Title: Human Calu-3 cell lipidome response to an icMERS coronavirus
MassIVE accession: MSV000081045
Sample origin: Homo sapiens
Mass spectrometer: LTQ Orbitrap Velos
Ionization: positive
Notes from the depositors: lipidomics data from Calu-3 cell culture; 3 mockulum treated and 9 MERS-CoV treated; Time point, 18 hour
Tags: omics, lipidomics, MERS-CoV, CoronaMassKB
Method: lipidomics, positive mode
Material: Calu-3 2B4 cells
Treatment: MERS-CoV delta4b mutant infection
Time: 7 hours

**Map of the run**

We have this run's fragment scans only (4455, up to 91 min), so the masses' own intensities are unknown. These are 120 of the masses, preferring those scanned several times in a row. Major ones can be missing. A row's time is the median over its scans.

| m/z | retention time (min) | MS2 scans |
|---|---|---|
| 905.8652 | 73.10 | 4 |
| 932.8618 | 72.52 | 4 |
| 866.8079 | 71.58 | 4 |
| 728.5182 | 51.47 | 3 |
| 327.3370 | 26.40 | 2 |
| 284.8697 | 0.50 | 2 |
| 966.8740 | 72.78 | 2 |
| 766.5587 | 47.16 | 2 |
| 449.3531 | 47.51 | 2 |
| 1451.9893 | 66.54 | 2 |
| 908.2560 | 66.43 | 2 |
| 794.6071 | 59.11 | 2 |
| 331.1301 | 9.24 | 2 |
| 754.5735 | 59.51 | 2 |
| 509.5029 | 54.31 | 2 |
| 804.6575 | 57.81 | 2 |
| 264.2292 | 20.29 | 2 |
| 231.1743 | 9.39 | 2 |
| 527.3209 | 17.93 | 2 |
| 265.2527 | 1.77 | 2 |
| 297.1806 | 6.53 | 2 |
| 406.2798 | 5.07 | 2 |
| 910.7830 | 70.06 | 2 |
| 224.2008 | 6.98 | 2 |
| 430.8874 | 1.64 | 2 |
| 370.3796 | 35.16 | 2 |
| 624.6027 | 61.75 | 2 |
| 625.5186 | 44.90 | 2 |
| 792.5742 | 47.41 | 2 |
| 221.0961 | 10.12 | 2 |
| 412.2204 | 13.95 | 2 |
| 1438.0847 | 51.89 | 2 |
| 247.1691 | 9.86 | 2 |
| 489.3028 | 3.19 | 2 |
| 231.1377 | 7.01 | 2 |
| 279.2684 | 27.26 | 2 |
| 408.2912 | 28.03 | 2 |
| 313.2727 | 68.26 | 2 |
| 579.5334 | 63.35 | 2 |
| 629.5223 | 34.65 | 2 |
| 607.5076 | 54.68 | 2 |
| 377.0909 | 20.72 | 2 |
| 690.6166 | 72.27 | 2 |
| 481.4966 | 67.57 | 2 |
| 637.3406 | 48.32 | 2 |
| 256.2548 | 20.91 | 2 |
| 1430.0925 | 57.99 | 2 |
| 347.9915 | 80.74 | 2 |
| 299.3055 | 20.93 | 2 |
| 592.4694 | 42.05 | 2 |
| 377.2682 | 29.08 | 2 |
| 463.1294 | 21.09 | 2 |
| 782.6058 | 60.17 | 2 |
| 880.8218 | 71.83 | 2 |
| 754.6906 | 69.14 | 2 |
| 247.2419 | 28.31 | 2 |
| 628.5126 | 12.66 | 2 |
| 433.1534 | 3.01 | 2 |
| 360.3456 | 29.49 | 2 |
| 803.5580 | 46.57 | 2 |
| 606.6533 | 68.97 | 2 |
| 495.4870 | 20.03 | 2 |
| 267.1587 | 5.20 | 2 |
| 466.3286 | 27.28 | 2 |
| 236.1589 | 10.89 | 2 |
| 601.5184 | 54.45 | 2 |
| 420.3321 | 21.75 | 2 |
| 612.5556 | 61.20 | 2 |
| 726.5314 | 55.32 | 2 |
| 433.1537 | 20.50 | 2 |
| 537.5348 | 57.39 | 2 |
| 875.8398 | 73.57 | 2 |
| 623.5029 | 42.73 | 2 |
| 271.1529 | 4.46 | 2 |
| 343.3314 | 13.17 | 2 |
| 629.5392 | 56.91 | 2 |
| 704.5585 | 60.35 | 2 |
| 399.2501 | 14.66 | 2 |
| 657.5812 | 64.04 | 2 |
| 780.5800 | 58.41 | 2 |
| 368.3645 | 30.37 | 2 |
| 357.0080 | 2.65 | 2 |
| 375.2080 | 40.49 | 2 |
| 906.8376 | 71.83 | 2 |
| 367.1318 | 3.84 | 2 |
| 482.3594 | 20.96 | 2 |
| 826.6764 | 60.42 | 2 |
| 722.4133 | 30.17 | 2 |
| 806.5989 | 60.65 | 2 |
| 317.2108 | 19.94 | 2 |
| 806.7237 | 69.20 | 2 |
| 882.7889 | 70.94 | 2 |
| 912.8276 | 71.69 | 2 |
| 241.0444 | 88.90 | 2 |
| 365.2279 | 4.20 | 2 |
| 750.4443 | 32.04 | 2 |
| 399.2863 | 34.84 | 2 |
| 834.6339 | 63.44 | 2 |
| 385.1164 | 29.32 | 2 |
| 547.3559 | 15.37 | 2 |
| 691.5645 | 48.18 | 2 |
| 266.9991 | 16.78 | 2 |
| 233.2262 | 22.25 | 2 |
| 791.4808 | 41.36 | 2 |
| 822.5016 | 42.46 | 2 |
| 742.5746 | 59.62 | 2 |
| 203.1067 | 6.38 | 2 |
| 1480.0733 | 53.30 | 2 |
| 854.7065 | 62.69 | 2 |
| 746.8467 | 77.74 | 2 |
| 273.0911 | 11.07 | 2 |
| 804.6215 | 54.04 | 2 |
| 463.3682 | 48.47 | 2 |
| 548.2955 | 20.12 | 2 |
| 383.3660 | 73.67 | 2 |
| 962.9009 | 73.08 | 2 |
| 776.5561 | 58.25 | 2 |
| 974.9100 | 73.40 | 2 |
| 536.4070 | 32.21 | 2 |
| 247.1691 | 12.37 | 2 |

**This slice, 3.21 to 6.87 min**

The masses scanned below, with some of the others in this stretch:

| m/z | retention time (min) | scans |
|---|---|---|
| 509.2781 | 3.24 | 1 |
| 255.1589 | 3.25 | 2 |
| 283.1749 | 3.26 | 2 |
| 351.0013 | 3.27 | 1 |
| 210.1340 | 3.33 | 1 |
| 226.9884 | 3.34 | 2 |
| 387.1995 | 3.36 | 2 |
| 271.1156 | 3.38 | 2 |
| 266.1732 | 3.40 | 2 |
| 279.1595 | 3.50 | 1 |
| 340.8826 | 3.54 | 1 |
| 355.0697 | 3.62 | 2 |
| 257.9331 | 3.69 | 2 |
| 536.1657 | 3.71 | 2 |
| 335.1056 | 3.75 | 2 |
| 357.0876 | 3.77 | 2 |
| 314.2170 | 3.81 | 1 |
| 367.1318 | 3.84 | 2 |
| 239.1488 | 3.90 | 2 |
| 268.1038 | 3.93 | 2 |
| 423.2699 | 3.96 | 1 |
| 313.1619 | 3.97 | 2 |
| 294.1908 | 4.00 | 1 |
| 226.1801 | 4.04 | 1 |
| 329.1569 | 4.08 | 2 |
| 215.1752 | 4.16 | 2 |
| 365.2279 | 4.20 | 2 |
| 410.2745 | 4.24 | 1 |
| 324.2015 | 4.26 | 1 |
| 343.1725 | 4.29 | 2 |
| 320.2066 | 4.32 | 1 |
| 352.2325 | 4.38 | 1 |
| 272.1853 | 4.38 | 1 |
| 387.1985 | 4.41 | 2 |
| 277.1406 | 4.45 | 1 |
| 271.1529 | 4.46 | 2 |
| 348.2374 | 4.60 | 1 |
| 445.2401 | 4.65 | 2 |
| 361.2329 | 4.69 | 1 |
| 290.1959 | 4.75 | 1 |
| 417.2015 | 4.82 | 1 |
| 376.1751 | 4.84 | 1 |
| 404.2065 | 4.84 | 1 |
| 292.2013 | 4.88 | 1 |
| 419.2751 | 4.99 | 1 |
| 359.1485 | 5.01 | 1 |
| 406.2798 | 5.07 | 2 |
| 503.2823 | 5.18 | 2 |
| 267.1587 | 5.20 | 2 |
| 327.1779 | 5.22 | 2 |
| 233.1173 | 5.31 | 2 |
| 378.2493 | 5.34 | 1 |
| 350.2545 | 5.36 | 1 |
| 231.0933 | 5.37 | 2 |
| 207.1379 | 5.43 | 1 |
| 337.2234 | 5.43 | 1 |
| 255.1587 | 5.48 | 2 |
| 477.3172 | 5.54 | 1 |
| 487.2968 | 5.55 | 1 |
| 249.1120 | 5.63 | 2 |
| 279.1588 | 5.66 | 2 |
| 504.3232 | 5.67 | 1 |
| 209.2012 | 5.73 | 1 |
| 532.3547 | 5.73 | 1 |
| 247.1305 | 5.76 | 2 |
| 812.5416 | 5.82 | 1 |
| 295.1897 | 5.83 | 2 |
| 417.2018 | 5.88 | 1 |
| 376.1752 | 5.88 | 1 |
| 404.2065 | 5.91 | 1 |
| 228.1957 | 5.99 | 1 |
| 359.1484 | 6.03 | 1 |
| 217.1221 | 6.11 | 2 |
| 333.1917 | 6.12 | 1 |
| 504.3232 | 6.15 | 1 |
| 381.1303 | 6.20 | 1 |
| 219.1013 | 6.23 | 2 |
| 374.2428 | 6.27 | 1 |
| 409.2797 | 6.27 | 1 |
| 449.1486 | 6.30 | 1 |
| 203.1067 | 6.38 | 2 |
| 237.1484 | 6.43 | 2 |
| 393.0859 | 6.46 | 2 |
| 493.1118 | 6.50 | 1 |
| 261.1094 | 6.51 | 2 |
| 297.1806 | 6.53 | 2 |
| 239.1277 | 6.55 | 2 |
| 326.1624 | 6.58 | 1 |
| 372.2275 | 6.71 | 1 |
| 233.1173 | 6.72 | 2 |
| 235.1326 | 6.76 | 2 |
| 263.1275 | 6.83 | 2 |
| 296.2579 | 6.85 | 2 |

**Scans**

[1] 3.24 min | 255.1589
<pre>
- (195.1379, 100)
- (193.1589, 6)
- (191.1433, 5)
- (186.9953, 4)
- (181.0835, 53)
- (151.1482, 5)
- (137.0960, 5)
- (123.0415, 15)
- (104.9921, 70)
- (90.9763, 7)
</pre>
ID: Ion formula C14H23O4+; adduct and structure open. A better scan would help confirm this.

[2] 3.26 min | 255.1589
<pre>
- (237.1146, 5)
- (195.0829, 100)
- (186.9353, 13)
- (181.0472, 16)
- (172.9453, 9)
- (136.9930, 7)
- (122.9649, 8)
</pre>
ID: Ion formula C14H23O4+; adduct and structure open. A better scan would help confirm this. Much of the strong signal is not assigned to this ion.

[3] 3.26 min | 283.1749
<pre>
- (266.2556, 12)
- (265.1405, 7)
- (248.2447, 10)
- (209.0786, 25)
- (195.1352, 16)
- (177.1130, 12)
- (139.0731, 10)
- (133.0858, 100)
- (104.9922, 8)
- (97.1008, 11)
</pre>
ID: Tentatively Hexaethylene glycol, OCCOCCOCCOCCOCCOCCO (C12H26O7, [M+H]+). Estimated probability 0.56.
Structure candidates for C12H26O7 [M+H]+, most likely first:
  Hexaethylene glycol, OCCOCCOCCOCCOCCOCCO (56%)
  not listed (44%)
Annotated peaks:
  97.1008: C7H13+
  133.0858: C6H13O3+
  177.1130: C8H17O4+

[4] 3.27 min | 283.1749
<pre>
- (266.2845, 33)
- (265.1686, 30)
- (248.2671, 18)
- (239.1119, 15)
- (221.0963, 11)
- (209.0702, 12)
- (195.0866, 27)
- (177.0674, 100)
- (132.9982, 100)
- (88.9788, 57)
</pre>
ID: Tentative composition C12H27O7+. A better scan would help confirm this. Much of the strong signal is not assigned to this ion.

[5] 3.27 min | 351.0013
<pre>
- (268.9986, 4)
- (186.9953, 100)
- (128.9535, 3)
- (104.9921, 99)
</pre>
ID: Likely salt cluster ion: C8H12O8Na5+. Estimated probability 0.97.

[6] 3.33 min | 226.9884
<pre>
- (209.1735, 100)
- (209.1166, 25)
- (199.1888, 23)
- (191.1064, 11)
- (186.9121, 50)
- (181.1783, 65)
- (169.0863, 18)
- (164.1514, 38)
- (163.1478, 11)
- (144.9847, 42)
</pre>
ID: Likely salt cluster ion: C4H7O5Na4+. A better scan would help confirm this. Estimated probability 0.95.

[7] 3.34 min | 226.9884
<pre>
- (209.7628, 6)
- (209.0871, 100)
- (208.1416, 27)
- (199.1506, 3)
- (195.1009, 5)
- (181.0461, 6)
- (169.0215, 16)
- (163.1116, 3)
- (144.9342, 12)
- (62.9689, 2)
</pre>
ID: Likely salt cluster ion: C4H7O5Na4+. A better scan would help confirm this. Estimated probability 0.95.

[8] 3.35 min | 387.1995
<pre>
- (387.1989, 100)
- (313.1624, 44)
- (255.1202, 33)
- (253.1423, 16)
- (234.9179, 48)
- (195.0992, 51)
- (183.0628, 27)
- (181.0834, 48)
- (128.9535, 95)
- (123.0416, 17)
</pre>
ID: Likely formula C17H32O8 ([M+Na]+, ion C17H32NaO8+). A better scan would help confirm this. Estimated probability 0.75.
Annotated peaks:
  123.0416: C5H8NaO2+
  181.0834: C8H14NaO3+
  183.0628: C7H12NaO4+
  195.0992: C9H16NaO3+
  253.1423: C14H21O4+
  255.1202: C11H20NaO5+
  313.1624: C14H26NaO6+
  387.1989: C17H32NaO8+ precursor

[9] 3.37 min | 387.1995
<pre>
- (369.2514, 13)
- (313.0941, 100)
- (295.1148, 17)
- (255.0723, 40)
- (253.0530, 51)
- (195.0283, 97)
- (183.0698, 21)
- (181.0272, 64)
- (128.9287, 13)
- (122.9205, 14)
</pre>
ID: Tentative composition C17H32NaO8+. A better scan would help confirm this. Much of the strong signal is not assigned to this ion.

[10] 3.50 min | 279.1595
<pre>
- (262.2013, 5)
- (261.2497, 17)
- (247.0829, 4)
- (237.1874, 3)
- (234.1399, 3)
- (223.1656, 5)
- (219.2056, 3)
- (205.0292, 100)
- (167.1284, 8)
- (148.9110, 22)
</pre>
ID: Tentative composition C16H23O4+. A better scan would help confirm this. Much of the strong signal is not assigned to this ion.

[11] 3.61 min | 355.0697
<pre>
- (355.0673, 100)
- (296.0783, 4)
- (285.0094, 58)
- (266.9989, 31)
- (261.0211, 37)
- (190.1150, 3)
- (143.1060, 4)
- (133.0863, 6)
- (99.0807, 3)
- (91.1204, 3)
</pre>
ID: Likely siloxane background ion. Estimated probability 0.95.

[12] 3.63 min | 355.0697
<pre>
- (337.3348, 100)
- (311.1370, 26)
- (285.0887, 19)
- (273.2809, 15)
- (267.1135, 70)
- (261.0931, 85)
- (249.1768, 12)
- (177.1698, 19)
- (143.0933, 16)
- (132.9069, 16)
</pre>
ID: Likely siloxane background ion. A better scan would help confirm this. Estimated probability 0.93.

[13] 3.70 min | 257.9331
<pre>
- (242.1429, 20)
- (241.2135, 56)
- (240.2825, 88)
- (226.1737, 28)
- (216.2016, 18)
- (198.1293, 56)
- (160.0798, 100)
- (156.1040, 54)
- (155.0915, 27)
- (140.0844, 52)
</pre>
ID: Unassigned.

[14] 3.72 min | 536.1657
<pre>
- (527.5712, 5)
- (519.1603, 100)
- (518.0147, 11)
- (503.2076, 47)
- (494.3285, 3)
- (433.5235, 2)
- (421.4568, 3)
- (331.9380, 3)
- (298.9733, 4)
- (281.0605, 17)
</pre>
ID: Likely siloxane background ion. A better scan would help confirm this. Estimated probability 0.93.

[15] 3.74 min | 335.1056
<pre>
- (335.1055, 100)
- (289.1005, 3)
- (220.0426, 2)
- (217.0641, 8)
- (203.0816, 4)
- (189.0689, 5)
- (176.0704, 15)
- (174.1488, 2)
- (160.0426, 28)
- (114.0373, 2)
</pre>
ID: [M+H]+, C16H18N2O4S, CC1(C)SC2C(N=C(O)Cc3ccccc3)C(=O)N2C1C(=O)O, Penicillin G [level 2].
Annotated peaks:
  114.0373: C5H8NS+
  160.0426: C6H10NO2S+
  176.0704: C10H10NO2+
  203.0816: C11H11N2O2+
  217.0641: C8H13N2O3S+
  220.0426: C11H10NO2S+
  289.1005: C15H17N2O2S+
  335.1055: C16H19N2O4S+ precursor

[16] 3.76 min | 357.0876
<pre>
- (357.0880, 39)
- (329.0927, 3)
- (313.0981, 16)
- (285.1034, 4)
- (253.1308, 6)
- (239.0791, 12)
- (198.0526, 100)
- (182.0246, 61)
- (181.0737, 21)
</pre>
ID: Elutes with scan 15, and together they fit one molecule, C16H18N2O4S, as [M+H]+ there and [M+Na]+ here. Likely Penicillin G, CC1(C)SC2C(NC(=O)Cc3ccccc3)C(=O)N2C1C(=O)O or a close isomer (C16H18N2O4S, [M+Na]+). Estimated probability 0.89. Class: Peptidomimetics.
Annotated peaks:
  181.0737: C10H10N2Na+
  182.0246: C6H9NNaO2S+
  198.0526: C10H9NNaO2+
  239.0791: C12H12N2NaO2+
  253.1308: C14H18N2NaO+
  285.1034: C14H18N2NaOS+
  313.0981: C15H18N2NaO2S+
  357.0880: C16H18N2NaO4S+ precursor

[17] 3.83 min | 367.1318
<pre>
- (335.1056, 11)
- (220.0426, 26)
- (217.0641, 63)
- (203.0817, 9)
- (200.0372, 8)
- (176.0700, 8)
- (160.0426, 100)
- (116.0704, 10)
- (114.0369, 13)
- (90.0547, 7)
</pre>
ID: [M+H]+ of C17H22N2O5S, probably COC(=O)C(NC(=O)Cc1ccccc1)C1NC(C(=O)O)C(C)(C)S1. Estimated probability 0.72.
Structure candidates for C17H22N2O5S [M+H]+, most likely first:
  COC(=O)C(NC(=O)Cc1ccccc1)C1NC(C(=O)O)C(C)(C)S1 (72%)
  not listed (28%)
Annotated peaks:
  90.0547: C3H8NO2+
  114.0369: C5H8NS+
  116.0704: C5H10NO2+
  160.0426: C6H10NO2S+
  176.0700: C10H10NO2+
  200.0372: C8H10NO3S+
  203.0817: C11H11N2O2+
  220.0426: C11H10NO2S+
  335.1056: C16H19N2O4S+

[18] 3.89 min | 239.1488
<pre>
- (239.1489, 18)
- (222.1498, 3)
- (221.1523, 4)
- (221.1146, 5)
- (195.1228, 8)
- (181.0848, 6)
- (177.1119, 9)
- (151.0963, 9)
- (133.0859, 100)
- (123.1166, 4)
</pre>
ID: [M+H]+ of C10H22O6, probably pentaethylene glycol, OCCOCCOCCOCCOCCO. Estimated probability 0.76.
Structure candidates for C10H22O6 [M+H]+, most likely first:
  pentaethylene glycol, OCCOCCOCCOCCOCCO (76%)
  not listed (24%)
Annotated peaks:
  123.1166: C9H15+
  133.0859: C6H13O3+
  151.0963: C6H15O4+
  177.1119: C8H17O4+
  195.1228: C8H19O5+
  239.1489: C10H23O6+ precursor

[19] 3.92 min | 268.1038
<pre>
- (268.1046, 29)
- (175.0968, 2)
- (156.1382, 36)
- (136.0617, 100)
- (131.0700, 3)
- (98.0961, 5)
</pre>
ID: [M+H]+ of C10H13N5O4; a weak lead is Adenosine, Nc1ncnc2c1ncn2C1OC(CO)C(O)C1O or something close to it. Estimated probability 0.64. Class: Purine nucleosides.
Structure candidates for C10H13N5O4 [M+H]+, most likely first:
  Adenosine, Nc1ncnc2c1ncn2C1OC(CO)C(O)C1O (49%)
  not listed (51%)
Annotated peaks:
  98.0961: C6H12N+
  136.0617: C5H6N5+
  268.1046: C10H14N5O4+ precursor

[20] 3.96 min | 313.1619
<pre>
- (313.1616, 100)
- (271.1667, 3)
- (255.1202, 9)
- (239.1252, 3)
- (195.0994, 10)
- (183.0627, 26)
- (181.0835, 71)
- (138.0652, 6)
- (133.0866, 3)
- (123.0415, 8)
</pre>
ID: Likely formula C14H26O6 ([M+Na]+, ion C14H26NaO6+). Estimated probability 0.87.
Annotated peaks:
  123.0415: C5H8NaO2+
  181.0835: C8H14NaO3+
  183.0627: C7H12NaO4+
  195.0994: C9H16NaO3+
  239.1252: C11H20NaO4+
  255.1202: C11H20NaO5+
  313.1616: C14H26NaO6+ precursor

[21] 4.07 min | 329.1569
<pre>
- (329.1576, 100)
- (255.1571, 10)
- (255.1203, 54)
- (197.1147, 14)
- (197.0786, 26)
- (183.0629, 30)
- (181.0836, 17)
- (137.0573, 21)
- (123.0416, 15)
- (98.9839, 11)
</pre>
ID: Neutral losses: C2H2O3 to 255.1571, C5H8O4 to 197.1147. Candidate ion formulas, none certain: C14H26NaO7+ 0.17.

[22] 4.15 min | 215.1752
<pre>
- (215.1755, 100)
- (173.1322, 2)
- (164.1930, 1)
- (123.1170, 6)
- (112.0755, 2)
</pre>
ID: Tentative composition C11H23N2O2+. Estimated probability 0.68.
Annotated peaks:
  112.0755: C6H10NO+
  123.1170: C9H15+
  215.1755: C11H23N2O2+ precursor

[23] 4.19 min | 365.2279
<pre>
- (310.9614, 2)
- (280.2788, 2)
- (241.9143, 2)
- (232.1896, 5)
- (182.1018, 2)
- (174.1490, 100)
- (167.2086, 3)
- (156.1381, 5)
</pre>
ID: Candidate ion formulas, none certain: C16H33N2O7+ 0.71. Under C16H33N2O7+: peaks explained: 232.1896 C12H26NO3+, 174.1490 C9H20NO2+, 156.1381 C9H18NO+.

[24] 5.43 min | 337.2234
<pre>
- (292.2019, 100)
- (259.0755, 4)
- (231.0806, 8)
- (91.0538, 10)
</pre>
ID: Neutral losses: CH3NO to 292.2019. Low-mass fragments fit 91.0538 C7H7+. Candidate ion formulas, none certain: C17H29N4O3+ 0.22.

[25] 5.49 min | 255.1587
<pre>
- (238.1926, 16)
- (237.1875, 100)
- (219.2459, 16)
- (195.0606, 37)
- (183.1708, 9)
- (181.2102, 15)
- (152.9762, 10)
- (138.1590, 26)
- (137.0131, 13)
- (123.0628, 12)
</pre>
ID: Tentative composition C14H23O4+. A better scan would help confirm this. Much of the strong signal is not assigned to this ion.

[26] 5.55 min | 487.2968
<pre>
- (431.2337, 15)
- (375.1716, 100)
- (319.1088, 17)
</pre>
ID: Tentatively CC(C)(C)c1cc2c(c(C(C)(C)C)c1)OP(=O)(O)Oc1c(cc(C(C)(C)C)cc1C(C)(C)C)C2 (C29H43O4P, [M+H]+). Estimated probability 0.53. Class: Organic phosphoric acids and derivatives.
Structure candidates for C29H43O4P [M+H]+, most likely first:
  CC(C)(C)c1cc2c(c(C(C)(C)C)c1)OP(=O)(O)Oc1c(cc(C(C)(C)C)cc1C(C)(C)C)C2 (53%)
  CC(C)(C)c1ccc2c(C(C)(C)C)c1Cc1c(C(C)(C)C)ccc(c1C(C)(C)C)OP(=O)(O)O2 (4%)
  COP1(=O)Oc2c(cc(C(C)(C)C)cc2C(C)(C)C)-c2cc(C(C)(C)C)cc(C(C)(C)C)c2O1 (4%)
  CC(C)(C)c1cc2c(c(C(C)(C)C)c1)Cc1c(cc(C(C)(C)C)cc1C(C)(C)C)OP(=O)(O)O2 (4%)
  not listed (35%)
Annotated peaks:
  319.1088: C17H20O4P+
  375.1716: C21H28O4P+
  431.2337: C25H36O4P+

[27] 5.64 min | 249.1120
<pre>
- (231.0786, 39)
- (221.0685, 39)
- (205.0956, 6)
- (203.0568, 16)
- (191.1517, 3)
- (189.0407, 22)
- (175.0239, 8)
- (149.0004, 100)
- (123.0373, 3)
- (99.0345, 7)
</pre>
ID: Ion formula C14H17O4+; adduct and structure open. A better scan would help confirm this. Much of the strong signal is not assigned to this ion.

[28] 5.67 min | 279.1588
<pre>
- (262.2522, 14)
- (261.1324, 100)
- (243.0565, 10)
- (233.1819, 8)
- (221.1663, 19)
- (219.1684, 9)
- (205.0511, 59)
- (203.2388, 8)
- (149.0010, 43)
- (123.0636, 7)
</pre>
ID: Ion formula C16H23O4+; adduct and structure open. A better scan would help confirm this. Much of the strong signal is not assigned to this ion.

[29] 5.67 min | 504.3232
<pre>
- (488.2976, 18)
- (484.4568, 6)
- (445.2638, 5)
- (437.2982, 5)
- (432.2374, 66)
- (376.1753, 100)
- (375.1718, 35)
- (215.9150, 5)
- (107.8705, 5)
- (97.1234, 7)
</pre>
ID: Tentative composition C29H47NO4P+. This ion alone may not settle the call. Much of the strong signal is not assigned to this ion.

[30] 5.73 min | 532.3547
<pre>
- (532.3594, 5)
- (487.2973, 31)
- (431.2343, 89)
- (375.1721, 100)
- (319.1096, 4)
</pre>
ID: Neutral losses: C2H7N to 487.2973. Candidate ion formulas, none certain: C31H51NO4P+ 0.25.

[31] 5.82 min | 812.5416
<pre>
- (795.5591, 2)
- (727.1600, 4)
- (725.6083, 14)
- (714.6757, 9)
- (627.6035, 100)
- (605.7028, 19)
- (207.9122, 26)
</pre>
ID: Tentative composition C44H79NO10P+. This ion alone may not settle the call.

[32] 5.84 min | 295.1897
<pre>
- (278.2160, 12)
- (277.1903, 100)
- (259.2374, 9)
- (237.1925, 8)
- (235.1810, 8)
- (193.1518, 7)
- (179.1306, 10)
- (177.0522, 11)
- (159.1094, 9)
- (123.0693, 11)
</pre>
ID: Ion formula C17H27O4+; adduct and structure open. A better scan would help confirm this. Much of the strong signal is not assigned to this ion.

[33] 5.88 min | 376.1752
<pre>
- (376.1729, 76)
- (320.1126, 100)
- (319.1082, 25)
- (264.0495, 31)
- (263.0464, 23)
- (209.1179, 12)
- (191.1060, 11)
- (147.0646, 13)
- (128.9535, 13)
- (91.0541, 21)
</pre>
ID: Neutral losses: C4H8 to 320.1126. Candidate ion formulas, none certain: C20H26NO6+ 0.66. Under C20H26NO6+: fragments: 320.1126 C16H18NO6+, 264.0495 C12H10NO6+, 209.1179 C12H17O3+, 191.1060 C12H15O2+, 147.0646 C6H11O4+, 91.0541 C7H7+.

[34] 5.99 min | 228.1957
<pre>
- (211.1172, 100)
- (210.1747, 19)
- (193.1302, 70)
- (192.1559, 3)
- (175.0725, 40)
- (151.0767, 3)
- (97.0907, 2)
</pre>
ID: Tentative composition C13H26NO2+. Much of the strong signal is not assigned to this ion.

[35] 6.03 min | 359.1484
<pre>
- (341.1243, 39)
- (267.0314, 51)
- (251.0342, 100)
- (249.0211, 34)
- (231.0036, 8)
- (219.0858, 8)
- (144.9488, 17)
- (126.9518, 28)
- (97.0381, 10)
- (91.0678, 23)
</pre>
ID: Tentative composition C20H23O6+. A better scan would help confirm this. Much of the strong signal is not assigned to this ion.

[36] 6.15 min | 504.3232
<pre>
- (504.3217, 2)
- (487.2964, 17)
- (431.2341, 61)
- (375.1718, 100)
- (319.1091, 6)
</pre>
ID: Tentative composition C29H47NO4P+. Estimated probability 0.59.
Structure candidates for C29H43O4P [M+NH4]+, most likely first:
  CC(C)(C)c1cc2c(c(C(C)(C)C)c1)OP(=O)(O)Oc1c(cc(C(C)(C)C)cc1C(C)(C)C)C2 (47%)
  not listed (53%)
Annotated peaks:
  319.1091: C17H20O4P+
  375.1718: C21H28O4P+
  431.2341: C25H36O4P+
  487.2964: C29H44O4P+
  504.3217: C29H47NO4P+ precursor

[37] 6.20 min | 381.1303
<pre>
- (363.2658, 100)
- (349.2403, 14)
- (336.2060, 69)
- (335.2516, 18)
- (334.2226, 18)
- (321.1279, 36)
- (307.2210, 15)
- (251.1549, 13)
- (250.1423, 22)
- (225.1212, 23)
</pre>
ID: Tentative composition C20H22NaO6+. A better scan would help confirm this.

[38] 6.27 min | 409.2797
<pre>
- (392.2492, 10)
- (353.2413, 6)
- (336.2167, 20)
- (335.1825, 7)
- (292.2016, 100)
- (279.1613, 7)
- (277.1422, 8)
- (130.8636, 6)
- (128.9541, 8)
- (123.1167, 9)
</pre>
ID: Low-mass fragments fit 123.1167 C9H15+. Candidate ion formulas, none certain: C21H37N4O4+ 0.16.

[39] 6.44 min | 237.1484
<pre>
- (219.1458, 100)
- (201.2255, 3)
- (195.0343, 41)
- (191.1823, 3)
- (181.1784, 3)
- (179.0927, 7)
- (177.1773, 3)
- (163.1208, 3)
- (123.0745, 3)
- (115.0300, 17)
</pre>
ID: Tentative composition C14H21O3+. A better scan would help confirm this. Much of the strong signal is not assigned to this ion.

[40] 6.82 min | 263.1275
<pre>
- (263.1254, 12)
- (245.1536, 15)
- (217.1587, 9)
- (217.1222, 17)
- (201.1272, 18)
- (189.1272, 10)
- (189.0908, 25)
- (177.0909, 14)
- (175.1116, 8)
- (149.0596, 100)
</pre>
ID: Ion formula C15H19O4+; adduct and structure open. Estimated probability 1.00.
Annotated peaks:
  149.0596: C9H9O2+
  175.1116: C12H15O+
  177.0909: C11H13O2+
  189.0908: C12H13O2+
  189.1272: C13H17O+
  201.1272: C14H17O+
  217.1222: C14H17O2+
  263.1254: C15H19O4+ precursor

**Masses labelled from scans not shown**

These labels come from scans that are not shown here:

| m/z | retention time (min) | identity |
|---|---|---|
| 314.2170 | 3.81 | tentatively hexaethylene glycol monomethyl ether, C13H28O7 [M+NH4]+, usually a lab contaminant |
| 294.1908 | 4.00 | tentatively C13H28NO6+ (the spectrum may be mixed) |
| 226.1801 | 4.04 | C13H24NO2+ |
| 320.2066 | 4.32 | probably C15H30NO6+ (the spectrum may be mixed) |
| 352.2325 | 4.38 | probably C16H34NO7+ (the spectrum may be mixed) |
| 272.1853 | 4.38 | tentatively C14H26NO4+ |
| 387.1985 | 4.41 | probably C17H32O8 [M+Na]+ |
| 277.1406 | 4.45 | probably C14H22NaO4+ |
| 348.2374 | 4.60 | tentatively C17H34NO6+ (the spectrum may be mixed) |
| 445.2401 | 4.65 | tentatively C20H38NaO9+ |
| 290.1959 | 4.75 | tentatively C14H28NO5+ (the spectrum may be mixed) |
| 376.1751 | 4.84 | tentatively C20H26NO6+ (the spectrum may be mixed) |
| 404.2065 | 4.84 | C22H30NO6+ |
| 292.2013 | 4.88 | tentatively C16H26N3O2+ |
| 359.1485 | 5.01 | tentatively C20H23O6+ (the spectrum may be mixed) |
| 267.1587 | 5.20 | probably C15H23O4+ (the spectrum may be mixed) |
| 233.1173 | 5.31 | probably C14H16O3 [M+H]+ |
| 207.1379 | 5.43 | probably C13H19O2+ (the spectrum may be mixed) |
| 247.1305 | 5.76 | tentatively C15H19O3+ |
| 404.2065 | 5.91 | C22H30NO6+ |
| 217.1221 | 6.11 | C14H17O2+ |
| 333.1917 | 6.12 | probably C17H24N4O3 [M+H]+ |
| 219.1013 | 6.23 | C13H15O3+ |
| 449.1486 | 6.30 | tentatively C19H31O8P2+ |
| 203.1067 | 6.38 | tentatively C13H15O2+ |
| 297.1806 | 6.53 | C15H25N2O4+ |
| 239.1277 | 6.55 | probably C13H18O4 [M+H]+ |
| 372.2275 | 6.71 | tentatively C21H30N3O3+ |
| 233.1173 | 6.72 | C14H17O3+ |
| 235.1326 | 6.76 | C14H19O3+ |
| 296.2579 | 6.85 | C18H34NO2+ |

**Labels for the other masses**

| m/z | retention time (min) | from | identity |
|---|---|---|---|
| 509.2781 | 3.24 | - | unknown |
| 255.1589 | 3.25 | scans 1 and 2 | probably C14H23O4+ |
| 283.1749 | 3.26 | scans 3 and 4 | tentatively Hexaethylene glycol, C12H26O7 [M+H]+, usually a lab contaminant |
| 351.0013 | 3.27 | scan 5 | probably a salt cluster ion |
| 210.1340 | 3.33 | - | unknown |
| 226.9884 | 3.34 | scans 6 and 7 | probably a salt cluster ion |
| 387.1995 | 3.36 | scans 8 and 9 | probably C17H32O8 [M+Na]+ |
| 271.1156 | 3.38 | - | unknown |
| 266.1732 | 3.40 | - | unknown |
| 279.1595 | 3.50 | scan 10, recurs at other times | tentatively C16H23O4+ (the spectrum may be mixed) (perhaps background, or a peak's tail) |
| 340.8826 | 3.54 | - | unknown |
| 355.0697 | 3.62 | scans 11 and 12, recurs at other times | probably a siloxane background ion (perhaps background, or a peak's tail) |
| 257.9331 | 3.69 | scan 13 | unknown |
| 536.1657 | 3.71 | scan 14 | probably a siloxane background ion |
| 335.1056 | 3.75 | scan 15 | putatively Penicillin G, C16H18N2O4S [M+H]+ |
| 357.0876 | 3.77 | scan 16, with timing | probably [M+Na]+ of the molecule that gives 335.1056 (putatively Penicillin G) |
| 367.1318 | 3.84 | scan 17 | likely COC(=O)C(NC(=O)Cc1ccccc1)C1NC(C(=O)O)C(C)(C)S1, C17H22N2O5S [M+H]+ |
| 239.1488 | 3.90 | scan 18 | likely pentaethylene glycol, C10H22O6 [M+H]+, usually a lab contaminant |
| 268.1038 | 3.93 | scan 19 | tentatively Adenosine or an isomer, C10H13N5O4 [M+H]+ |
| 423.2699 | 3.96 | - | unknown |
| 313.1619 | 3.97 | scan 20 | probably C14H26O6 [M+Na]+ |
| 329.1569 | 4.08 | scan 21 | unknown |
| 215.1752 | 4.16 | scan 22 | tentatively C11H23N2O2+ |
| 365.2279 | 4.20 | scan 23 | unknown |
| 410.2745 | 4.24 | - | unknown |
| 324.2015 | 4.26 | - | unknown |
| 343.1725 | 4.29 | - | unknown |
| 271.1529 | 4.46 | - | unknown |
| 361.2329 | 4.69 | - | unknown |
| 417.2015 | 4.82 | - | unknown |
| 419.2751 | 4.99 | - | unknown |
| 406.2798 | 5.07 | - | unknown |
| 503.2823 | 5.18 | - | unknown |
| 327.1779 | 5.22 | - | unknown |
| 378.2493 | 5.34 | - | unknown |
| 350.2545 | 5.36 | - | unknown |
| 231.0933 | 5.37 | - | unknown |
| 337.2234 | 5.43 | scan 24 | unknown |
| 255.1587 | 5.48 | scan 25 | tentatively C14H23O4+ (the spectrum may be mixed) |
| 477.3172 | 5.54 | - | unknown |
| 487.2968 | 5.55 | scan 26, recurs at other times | tentatively CC(C)(C)c1cc2c(c(C(C)(C)C)c1)OP(=O)(O)Oc1c(cc(C(C)(C)C)cc1C(C)(C)C)C2, C29H43O4P [M+H]+, usually a lab contaminant (perhaps background, or a peak's tail) |
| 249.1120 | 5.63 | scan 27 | probably C14H17O4+ (the spectrum may be mixed) |
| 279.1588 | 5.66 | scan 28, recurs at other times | probably C16H23O4+ (the spectrum may be mixed) (perhaps background, or a peak's tail) |
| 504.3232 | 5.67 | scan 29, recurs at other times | tentatively C29H47NO4P+ (the spectrum may be mixed) (perhaps background, or a peak's tail) |
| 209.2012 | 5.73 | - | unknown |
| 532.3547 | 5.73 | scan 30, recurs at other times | unknown (perhaps background, or a peak's tail) |
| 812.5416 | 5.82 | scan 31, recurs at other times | tentatively C44H79NO10P+ (perhaps background, or a peak's tail) |
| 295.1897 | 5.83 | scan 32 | probably C17H27O4+ (the spectrum may be mixed) |
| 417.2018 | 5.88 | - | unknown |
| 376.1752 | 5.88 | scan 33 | unknown |
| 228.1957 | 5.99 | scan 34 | tentatively C13H26NO2+ (the spectrum may be mixed) |
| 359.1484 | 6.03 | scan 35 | tentatively C20H23O6+ (the spectrum may be mixed) |
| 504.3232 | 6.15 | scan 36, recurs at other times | tentatively C29H47NO4P+ (perhaps background, or a peak's tail) |
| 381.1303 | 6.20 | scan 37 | tentatively C20H22NaO6+ |
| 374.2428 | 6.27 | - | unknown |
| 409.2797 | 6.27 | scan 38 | unknown |
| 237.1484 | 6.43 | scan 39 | tentatively C14H21O3+ (the spectrum may be mixed) |
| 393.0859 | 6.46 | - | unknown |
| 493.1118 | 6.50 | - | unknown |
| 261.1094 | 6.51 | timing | probably [M+Na]+ of the molecule that gives 239.1277 (C13H18O4) |
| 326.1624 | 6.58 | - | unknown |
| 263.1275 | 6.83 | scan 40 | C15H19O4+ |

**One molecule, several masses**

- At 3.75 min, 2 masses probably come from one molecule, putatively Penicillin G (C16H18N2O4S): 335.1056 [M+H]+ and 357.0876 [M+Na]+.
- At 6.55 min, 2 masses probably come from one molecule, C13H18O4: 239.1277 [M+H]+ and 261.1094 [M+Na]+.